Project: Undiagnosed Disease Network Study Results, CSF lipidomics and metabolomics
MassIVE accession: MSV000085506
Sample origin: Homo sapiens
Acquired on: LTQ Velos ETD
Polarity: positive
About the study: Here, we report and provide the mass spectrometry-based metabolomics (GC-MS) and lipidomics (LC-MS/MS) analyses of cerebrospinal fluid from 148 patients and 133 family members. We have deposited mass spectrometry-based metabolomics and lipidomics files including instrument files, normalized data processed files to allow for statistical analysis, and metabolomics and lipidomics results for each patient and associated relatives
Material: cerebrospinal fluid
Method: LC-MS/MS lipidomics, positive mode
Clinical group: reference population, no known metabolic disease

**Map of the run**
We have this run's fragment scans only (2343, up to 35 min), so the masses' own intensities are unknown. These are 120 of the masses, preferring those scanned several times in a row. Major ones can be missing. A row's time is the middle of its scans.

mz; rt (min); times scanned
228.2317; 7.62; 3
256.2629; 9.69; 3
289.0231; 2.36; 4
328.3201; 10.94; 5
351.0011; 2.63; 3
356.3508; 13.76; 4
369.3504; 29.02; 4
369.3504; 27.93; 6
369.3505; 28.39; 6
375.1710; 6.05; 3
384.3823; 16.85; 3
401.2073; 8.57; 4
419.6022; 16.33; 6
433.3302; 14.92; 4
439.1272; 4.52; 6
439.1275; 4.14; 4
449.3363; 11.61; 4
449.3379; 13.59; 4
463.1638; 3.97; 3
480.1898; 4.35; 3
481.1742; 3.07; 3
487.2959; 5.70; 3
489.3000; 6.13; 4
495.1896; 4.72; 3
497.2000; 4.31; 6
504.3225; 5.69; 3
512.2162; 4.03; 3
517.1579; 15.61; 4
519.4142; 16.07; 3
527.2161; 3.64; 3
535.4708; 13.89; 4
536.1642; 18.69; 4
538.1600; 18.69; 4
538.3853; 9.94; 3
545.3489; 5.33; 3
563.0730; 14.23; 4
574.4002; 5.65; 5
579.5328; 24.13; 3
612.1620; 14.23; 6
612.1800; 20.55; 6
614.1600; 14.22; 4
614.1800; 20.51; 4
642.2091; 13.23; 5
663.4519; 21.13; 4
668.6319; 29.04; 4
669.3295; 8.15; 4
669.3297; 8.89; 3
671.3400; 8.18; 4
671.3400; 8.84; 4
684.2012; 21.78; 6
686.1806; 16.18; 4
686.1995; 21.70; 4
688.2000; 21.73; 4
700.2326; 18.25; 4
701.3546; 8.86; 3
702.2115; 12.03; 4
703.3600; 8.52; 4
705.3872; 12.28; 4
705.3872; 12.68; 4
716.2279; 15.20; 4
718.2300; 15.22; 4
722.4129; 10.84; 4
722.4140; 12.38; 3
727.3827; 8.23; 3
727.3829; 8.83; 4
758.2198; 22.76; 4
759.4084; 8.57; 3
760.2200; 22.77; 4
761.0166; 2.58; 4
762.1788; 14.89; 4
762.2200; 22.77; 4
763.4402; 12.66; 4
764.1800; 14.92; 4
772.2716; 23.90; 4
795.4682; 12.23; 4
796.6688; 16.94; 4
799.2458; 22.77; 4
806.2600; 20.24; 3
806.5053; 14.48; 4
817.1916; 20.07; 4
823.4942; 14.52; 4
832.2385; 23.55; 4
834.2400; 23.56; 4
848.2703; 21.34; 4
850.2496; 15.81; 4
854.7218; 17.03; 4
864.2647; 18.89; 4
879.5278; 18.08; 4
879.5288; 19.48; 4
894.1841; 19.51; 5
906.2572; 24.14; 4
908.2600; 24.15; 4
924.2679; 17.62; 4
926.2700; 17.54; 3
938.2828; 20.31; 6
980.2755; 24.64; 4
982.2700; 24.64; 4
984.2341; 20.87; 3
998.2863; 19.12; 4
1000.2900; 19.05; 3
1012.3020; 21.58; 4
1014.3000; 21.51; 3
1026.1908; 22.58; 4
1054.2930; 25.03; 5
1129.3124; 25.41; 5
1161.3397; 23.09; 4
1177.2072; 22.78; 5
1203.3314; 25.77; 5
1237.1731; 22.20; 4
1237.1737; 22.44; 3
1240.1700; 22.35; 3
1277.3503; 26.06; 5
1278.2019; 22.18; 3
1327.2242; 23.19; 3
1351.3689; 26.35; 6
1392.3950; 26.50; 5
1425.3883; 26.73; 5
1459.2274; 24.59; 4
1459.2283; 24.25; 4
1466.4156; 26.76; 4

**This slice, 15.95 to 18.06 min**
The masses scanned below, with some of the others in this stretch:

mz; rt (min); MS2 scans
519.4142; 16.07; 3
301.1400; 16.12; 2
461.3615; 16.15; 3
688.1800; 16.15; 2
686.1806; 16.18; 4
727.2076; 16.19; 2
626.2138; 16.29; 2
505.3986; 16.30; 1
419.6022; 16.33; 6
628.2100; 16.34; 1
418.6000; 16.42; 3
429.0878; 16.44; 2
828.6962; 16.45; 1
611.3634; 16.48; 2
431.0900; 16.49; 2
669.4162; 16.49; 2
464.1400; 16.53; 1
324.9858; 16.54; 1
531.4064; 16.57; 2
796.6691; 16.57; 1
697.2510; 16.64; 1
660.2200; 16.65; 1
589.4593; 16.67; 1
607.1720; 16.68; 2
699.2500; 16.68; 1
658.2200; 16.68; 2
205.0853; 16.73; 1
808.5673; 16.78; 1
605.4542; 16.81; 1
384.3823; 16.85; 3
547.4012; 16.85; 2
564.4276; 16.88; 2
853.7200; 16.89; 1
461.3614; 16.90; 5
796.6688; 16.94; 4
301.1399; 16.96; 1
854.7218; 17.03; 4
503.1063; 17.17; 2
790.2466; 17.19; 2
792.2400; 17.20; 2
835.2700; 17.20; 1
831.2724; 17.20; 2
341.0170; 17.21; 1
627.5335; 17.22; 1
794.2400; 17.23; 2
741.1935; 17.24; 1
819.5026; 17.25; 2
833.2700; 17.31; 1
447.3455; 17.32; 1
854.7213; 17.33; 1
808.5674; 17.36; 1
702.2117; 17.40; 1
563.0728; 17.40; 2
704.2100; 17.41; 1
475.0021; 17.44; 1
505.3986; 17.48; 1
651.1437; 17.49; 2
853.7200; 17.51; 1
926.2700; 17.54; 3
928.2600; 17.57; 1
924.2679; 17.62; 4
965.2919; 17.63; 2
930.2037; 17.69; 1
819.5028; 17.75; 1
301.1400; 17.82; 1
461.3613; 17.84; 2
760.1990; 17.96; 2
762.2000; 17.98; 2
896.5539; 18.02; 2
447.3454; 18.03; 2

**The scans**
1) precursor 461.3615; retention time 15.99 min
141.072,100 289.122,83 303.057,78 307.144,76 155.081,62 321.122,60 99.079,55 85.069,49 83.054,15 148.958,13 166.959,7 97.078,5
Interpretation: Composition C29H49O4+; not identified further. A better scan would help confirm this. Much of the strong signal is not assigned to this ion.

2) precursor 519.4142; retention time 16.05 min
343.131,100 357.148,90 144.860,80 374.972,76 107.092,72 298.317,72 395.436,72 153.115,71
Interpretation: Ion formula probably C31H55N2O4+. A better scan would help confirm this.

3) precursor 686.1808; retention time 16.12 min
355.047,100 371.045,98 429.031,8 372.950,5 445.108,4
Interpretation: Reads as siloxane background ion. A better scan would help confirm this. Estimated probability 0.93.

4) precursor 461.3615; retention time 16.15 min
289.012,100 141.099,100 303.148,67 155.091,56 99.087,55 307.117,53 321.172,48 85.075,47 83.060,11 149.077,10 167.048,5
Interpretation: Composition C29H49O4+; not identified further. A better scan would help confirm this. Much of the strong signal is not assigned to this ion.

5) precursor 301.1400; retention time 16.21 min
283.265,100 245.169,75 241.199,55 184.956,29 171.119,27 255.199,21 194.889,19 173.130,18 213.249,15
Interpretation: Composition C16H22NaO4+; not identified further. This ion alone may not settle the call.

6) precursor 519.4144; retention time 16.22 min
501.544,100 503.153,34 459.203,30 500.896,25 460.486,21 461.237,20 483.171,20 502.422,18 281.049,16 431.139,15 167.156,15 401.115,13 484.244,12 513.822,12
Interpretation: Ion formula probably C31H55N2O4+. A better scan would help confirm this. Much of the strong signal is not assigned to this ion.

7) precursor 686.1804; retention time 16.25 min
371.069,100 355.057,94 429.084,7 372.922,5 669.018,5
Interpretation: Reads as siloxane background ion. A better scan would help confirm this. Estimated probability 0.93.

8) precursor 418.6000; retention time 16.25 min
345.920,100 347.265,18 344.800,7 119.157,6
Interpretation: Reads as inorganic or metal-containing ion. Estimated probability 0.65.

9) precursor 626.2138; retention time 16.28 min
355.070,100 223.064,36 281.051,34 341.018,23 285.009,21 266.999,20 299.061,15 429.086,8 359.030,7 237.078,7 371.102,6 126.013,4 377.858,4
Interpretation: Formula: undetermined. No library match. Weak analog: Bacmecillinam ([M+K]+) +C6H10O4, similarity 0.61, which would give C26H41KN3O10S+.

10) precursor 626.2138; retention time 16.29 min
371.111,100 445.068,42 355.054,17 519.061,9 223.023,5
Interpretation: Reads as siloxane background ion. A better scan would help confirm this. Estimated probability 0.93.

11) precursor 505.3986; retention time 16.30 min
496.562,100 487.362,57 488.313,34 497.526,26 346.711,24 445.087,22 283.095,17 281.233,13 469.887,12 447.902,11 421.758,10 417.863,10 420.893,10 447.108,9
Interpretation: Ion formula probably C30H53N2O4+. A better scan would help confirm this. Much of the strong signal is not assigned to this ion.

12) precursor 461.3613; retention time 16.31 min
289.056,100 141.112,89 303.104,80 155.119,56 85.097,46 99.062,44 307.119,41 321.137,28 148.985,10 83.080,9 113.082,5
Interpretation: Composition C29H49O4+; not identified further. A better scan would help confirm this. Much of the strong signal is not assigned to this ion.

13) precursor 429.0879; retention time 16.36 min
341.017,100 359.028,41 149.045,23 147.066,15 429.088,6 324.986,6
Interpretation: Reads as siloxane background ion. Estimated probability 0.95.

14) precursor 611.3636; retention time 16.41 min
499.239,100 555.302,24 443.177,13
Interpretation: Ion formula probably C40H52O3P+. Estimated probability 0.66. Class: Benzene and substituted derivatives.
Fragment ions:
555.302: C36H44O3P+ (loss of C4H8)
499.239: C32H36O3P+
443.177: C28H28O3P+
Chance of each structure for C40H51O3P [M+H]+:
CC(C)(C)c1ccc(OP(Oc2ccc(-c3ccccc3)cc2)Oc2ccc(C(C)(C)C)cc2C(C)(C)C)c(C(C)(C)C)c1 (in silico): 0.10
not listed: 0.90

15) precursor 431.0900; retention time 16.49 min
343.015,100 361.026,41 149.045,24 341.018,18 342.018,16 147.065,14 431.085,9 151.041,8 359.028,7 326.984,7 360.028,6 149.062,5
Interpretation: By mass alone: 149.045 C5H9O5+, 147.065 C6H11O4+. Candidate ion formulas, none certain: C20H19N2O7S+, score 0.08. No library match.

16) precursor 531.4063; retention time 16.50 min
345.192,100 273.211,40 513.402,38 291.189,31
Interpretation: Ion formula probably C30H59O5S+. A better scan would help confirm this. Much of the strong signal is not assigned to this ion.

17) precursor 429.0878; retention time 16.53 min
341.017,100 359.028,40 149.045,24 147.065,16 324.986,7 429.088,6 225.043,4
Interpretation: Reads as siloxane background ion. Estimated probability 0.95.

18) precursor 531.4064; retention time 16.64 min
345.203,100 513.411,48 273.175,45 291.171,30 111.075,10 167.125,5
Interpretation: Ion formula probably C30H59O5S+. A better scan would help confirm this. Much of the strong signal is not assigned to this ion.

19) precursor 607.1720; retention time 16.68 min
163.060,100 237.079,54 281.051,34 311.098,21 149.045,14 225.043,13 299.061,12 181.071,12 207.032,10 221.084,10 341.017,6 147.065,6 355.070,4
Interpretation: By mass alone: 163.060 C6H11O5+, 149.045 C5H9O5+, 147.065 C6H11O4+. Often a marker: 163.060 (hexose oxonium); isomers are possible. Formula: undetermined. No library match.

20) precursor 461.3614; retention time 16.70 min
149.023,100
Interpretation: Ion C29H49O4+, likely [M+H]+ of C29H48O4; structure open. Estimated probability 0.97. Class: Benzene and substituted derivatives.
Fragment ions:
149.023: C8H5O3+
Chance of each structure for C29H48O4 [M+H]+:
1-O-decyl 2-O-undecyl benzene-1,2-dicarboxylate, CCCCCCCCCCCOC(=O)c1ccccc1C(=O)OCCCCCCCCCC: 0.25
CCCCCCCCCCCCCCOC(=O)c1ccccc1C(=O)OC(C(C)C)C(C)C: 0.04
2-O-heptan-2-yl 1-O-tetradecyl benzene-1,2-dicarboxylate, CCCCCCCCCCCCCCOC(=O)c1ccccc1C(=O)OC(C)CCCCC: 0.03
1-O-decyl 2-O-(9-methyldecyl) benzene-1,2-dicarboxylate, CCCCCCCCCCOC(=O)c1ccccc1C(=O)OCCCCCCCCC(C)C: 0.03
not listed: 0.65

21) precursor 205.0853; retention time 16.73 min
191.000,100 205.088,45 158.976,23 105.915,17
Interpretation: Ion formula probably C12H13O3+.

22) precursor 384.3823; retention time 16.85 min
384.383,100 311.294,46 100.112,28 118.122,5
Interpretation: Tentatively Diethylaminoethyl stearate, CCCCCCCCCCCCCCCCCC(=O)OCCN(CC)CC or a related isomer (C24H49NO2, [M+H]+). Estimated probability 0.53. Class: Fatty Acyls.
Fragment ions:
384.383: C24H50NO2+ (precursor)
311.294: C20H39O2+ (loss of C4H11N)
118.122: C6H16NO+
100.112: C6H14N+

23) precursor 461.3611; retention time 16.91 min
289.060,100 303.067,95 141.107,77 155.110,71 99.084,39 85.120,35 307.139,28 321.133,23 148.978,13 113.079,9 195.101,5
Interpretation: Ion formula probably C29H49O4+. A better scan would help confirm this. Much of the strong signal is not assigned to this ion.

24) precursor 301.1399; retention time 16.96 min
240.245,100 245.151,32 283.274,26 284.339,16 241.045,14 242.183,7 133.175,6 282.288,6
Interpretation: Ion formula probably C16H22NaO4+.

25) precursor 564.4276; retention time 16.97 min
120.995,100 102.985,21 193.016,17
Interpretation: Composition C30H62NO6S+; not identified further. Estimated probability 0.92.
Fragment ions:
193.016: C6H9O5S+
120.995: C3H5O3S+
102.985: C3H3O2S+

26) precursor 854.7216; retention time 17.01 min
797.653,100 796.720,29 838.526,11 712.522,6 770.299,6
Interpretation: Ion formula probably C54H96NO6+. Estimated probability 0.82.
Fragment ions:
797.653: C50H87NO6+•

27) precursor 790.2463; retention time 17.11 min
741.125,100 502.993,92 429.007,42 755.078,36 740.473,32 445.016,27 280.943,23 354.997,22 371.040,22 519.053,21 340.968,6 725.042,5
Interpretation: Reads as siloxane background ion. A better scan would help confirm this. Estimated probability 0.93.

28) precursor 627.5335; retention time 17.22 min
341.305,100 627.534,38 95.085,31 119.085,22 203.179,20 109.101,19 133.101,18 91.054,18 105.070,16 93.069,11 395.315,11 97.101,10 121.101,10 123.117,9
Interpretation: Ion formula probably C41H71O4+.
Fragment ions:
627.534: C41H71O4+ (precursor)
395.315: C24H43O4+
341.305: C21H41O3+
203.179: C15H23+
133.101: C10H13+
123.117: C9H15+
121.101: C9H13+
119.085: C9H11+
109.101: C8H13+
105.070: C8H9+
97.101: C7H13+
95.085: C7H11+
93.069: C7H9+
91.054: C7H7+

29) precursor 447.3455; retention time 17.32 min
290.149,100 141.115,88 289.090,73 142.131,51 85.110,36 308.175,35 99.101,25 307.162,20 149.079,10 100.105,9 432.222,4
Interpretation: Ion formula probably C28H47O4+. A better scan would help confirm this. Much of the strong signal is not assigned to this ion.

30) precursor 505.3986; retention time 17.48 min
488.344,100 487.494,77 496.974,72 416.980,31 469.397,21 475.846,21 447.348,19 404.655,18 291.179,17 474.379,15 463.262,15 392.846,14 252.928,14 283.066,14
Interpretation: Ion formula probably C30H53N2O4+. A better scan would help confirm this. Much of the strong signal is not assigned to this ion.

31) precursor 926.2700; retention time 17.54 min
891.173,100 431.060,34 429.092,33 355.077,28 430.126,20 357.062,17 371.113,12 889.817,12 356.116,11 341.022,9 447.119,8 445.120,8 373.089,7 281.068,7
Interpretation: Reads as siloxane background ion. A better scan would help confirm this. Estimated probability 0.93.

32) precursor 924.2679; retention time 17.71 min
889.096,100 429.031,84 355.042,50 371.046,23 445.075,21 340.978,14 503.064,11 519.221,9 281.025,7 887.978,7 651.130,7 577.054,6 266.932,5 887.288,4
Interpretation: Reads as siloxane background ion. A better scan would help confirm this. Estimated probability 0.93.

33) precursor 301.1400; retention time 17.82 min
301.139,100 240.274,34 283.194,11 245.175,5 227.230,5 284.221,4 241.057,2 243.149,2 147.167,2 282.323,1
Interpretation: Ion formula probably C16H22NaO4+.

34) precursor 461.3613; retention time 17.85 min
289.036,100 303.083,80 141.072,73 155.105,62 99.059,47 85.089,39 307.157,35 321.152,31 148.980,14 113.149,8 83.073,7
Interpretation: Composition C29H49O4+; not identified further. A better scan would help confirm this. Much of the strong signal is not assigned to this ion.

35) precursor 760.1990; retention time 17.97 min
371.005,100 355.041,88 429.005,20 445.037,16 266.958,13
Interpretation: Reads as siloxane background ion. A better scan would help confirm this. Estimated probability 0.93.

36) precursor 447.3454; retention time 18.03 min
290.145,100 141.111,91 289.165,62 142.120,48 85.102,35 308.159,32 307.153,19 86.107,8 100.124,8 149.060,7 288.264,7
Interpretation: Ion C28H47O4+, likely [M+H]+ of C28H46O4; structure open. Much of the strong signal is not assigned to this ion.

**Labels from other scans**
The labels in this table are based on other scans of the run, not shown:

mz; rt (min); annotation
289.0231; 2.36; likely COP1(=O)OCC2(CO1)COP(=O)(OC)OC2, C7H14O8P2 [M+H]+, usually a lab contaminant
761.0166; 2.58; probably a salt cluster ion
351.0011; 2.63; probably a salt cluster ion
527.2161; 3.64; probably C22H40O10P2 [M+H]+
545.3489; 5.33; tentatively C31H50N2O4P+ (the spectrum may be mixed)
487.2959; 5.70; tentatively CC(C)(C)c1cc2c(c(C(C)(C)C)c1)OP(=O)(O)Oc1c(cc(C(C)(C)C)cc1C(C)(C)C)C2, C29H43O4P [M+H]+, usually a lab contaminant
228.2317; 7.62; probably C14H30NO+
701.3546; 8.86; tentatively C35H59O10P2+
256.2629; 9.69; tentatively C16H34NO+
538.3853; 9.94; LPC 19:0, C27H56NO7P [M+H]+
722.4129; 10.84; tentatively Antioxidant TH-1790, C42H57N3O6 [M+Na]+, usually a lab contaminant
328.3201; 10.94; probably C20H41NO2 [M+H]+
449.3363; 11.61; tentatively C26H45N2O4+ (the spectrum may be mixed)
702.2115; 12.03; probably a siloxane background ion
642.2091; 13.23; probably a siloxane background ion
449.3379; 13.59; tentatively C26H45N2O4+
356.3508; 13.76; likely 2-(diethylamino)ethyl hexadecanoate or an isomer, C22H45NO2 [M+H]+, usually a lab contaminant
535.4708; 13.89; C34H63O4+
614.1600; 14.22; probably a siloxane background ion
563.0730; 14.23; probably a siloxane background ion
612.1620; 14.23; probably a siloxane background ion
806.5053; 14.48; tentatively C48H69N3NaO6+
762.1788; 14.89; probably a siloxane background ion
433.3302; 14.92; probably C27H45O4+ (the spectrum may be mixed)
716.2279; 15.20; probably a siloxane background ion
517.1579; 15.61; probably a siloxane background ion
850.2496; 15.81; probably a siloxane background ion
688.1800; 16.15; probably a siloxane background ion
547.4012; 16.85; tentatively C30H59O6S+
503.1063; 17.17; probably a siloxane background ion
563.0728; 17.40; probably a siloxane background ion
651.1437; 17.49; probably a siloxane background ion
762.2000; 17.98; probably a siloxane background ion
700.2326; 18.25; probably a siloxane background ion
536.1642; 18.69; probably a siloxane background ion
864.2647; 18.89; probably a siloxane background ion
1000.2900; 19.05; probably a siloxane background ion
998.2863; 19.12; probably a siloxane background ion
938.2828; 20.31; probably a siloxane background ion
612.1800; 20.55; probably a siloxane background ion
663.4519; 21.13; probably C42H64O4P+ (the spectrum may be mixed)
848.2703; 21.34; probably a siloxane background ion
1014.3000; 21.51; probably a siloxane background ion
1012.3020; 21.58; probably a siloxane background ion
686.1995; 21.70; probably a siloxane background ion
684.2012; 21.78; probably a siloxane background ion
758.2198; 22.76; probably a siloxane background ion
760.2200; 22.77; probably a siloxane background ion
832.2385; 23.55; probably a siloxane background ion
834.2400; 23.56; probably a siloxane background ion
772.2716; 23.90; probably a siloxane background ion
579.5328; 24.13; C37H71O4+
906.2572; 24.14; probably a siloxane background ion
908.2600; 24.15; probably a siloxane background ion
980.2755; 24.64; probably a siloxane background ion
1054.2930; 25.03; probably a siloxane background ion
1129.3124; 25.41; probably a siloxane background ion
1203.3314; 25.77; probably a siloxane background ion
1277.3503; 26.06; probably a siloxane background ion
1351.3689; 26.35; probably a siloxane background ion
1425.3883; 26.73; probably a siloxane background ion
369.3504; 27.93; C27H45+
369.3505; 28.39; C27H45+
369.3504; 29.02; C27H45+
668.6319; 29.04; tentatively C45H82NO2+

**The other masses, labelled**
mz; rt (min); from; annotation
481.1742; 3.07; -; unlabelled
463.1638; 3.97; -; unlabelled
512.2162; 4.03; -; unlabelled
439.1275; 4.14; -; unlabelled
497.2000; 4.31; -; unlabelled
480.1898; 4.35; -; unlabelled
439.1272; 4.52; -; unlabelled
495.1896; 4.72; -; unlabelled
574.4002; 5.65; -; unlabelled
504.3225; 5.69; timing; probably [M+NH4]+ of the molecule that gives 487.2959 (C29H43O4P), usually a lab contaminant
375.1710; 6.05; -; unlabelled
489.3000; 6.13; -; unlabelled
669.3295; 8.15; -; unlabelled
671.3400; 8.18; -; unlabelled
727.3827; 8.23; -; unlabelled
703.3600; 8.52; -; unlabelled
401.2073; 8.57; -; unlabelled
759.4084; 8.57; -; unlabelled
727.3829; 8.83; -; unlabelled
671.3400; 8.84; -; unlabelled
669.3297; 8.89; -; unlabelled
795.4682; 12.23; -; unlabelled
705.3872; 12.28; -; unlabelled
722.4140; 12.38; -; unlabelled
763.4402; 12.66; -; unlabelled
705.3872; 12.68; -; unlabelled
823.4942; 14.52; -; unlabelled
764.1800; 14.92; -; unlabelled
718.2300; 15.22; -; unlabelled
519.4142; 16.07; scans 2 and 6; tentatively C31H55N2O4+
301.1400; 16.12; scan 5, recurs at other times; probably C16H22NaO4+ (perhaps background, or a peak's tail)
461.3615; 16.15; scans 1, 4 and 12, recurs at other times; probably C29H49O4+ (the spectrum may be mixed) (perhaps background, or a peak's tail)
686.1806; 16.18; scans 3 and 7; probably a siloxane background ion
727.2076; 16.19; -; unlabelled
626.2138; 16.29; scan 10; probably a siloxane background ion
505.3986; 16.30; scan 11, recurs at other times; tentatively C30H53N2O4+ (the spectrum may be mixed) (perhaps background, or a peak's tail)
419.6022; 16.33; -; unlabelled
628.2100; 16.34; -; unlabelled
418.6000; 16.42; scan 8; probably an inorganic or metal-containing ion
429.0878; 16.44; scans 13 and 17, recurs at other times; probably a siloxane background ion (perhaps background, or a peak's tail)
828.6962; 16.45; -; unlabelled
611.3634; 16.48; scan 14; tentatively C40H52O3P+
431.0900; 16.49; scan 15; unlabelled
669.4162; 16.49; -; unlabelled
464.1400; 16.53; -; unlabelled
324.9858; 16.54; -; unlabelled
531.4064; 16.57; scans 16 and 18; tentatively C30H59O5S+ (the spectrum may be mixed)
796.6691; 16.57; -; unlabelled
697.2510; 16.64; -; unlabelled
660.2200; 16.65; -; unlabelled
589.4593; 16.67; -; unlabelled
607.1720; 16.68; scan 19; unlabelled
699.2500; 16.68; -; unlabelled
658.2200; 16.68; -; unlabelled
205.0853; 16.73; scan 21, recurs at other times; tentatively C12H13O3+ (perhaps background, or a peak's tail)
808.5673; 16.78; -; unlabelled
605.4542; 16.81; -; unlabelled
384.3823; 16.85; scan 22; tentatively Diethylaminoethyl stearate or an isomer, C24H49NO2 [M+H]+, usually a lab contaminant
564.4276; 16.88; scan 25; C30H62NO6S+
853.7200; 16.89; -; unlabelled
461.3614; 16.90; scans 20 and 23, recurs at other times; probably C29H48O4 [M+H]+ (perhaps background, or a peak's tail)
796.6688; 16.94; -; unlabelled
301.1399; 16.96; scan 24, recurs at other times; tentatively C16H22NaO4+ (perhaps background, or a peak's tail)
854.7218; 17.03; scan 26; tentatively C54H96NO6+
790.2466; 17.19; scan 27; probably a siloxane background ion
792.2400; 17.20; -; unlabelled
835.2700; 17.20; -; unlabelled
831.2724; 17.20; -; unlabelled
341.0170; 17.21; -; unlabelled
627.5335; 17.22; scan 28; tentatively C41H71O4+
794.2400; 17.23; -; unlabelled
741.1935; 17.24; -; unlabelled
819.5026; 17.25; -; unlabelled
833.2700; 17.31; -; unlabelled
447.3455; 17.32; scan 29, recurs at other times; tentatively C28H47O4+ (the spectrum may be mixed) (perhaps background, or a peak's tail)
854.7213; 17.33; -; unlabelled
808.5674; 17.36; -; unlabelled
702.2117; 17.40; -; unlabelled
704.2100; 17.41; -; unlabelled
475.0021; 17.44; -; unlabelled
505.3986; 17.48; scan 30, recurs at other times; tentatively C30H53N2O4+ (the spectrum may be mixed) (perhaps background, or a peak's tail)
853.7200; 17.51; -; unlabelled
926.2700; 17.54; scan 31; probably a siloxane background ion
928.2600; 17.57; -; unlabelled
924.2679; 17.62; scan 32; probably a siloxane background ion
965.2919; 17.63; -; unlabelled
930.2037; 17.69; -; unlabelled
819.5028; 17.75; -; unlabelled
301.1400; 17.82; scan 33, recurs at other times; tentatively C16H22NaO4+ (perhaps background, or a peak's tail)
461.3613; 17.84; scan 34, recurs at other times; probably C29H49O4+ (the spectrum may be mixed) (perhaps background, or a peak's tail)
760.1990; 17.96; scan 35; probably a siloxane background ion
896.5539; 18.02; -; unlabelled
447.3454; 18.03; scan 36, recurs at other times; probably C28H46O4 [M+H]+ (the spectrum may be mixed) (perhaps background, or a peak's tail)
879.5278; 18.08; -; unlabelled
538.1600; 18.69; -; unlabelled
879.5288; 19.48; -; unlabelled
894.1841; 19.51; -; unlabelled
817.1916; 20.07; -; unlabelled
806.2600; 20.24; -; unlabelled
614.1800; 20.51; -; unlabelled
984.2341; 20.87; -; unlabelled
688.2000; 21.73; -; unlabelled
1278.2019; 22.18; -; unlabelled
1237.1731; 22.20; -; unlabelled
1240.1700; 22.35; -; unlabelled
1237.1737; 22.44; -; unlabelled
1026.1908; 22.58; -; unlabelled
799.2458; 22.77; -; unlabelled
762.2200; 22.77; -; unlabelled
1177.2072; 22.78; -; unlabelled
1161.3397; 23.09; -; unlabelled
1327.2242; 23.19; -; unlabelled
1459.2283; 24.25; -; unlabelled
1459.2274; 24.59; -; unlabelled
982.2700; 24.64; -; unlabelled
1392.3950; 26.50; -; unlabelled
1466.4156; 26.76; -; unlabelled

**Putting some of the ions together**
- At 5.70 min, 2 masses probably come from one molecule, tentatively CC(C)(C)c1cc2c(c(C(C)(C)C)c1)OP(=O)(O)Oc1c(cc(C(C)(C)C)cc1C(C)(C)C)C2 (C29H43O4P), usually a lab contaminant: 487.2959 [M+H]+ and 504.3225 [M+NH4]+.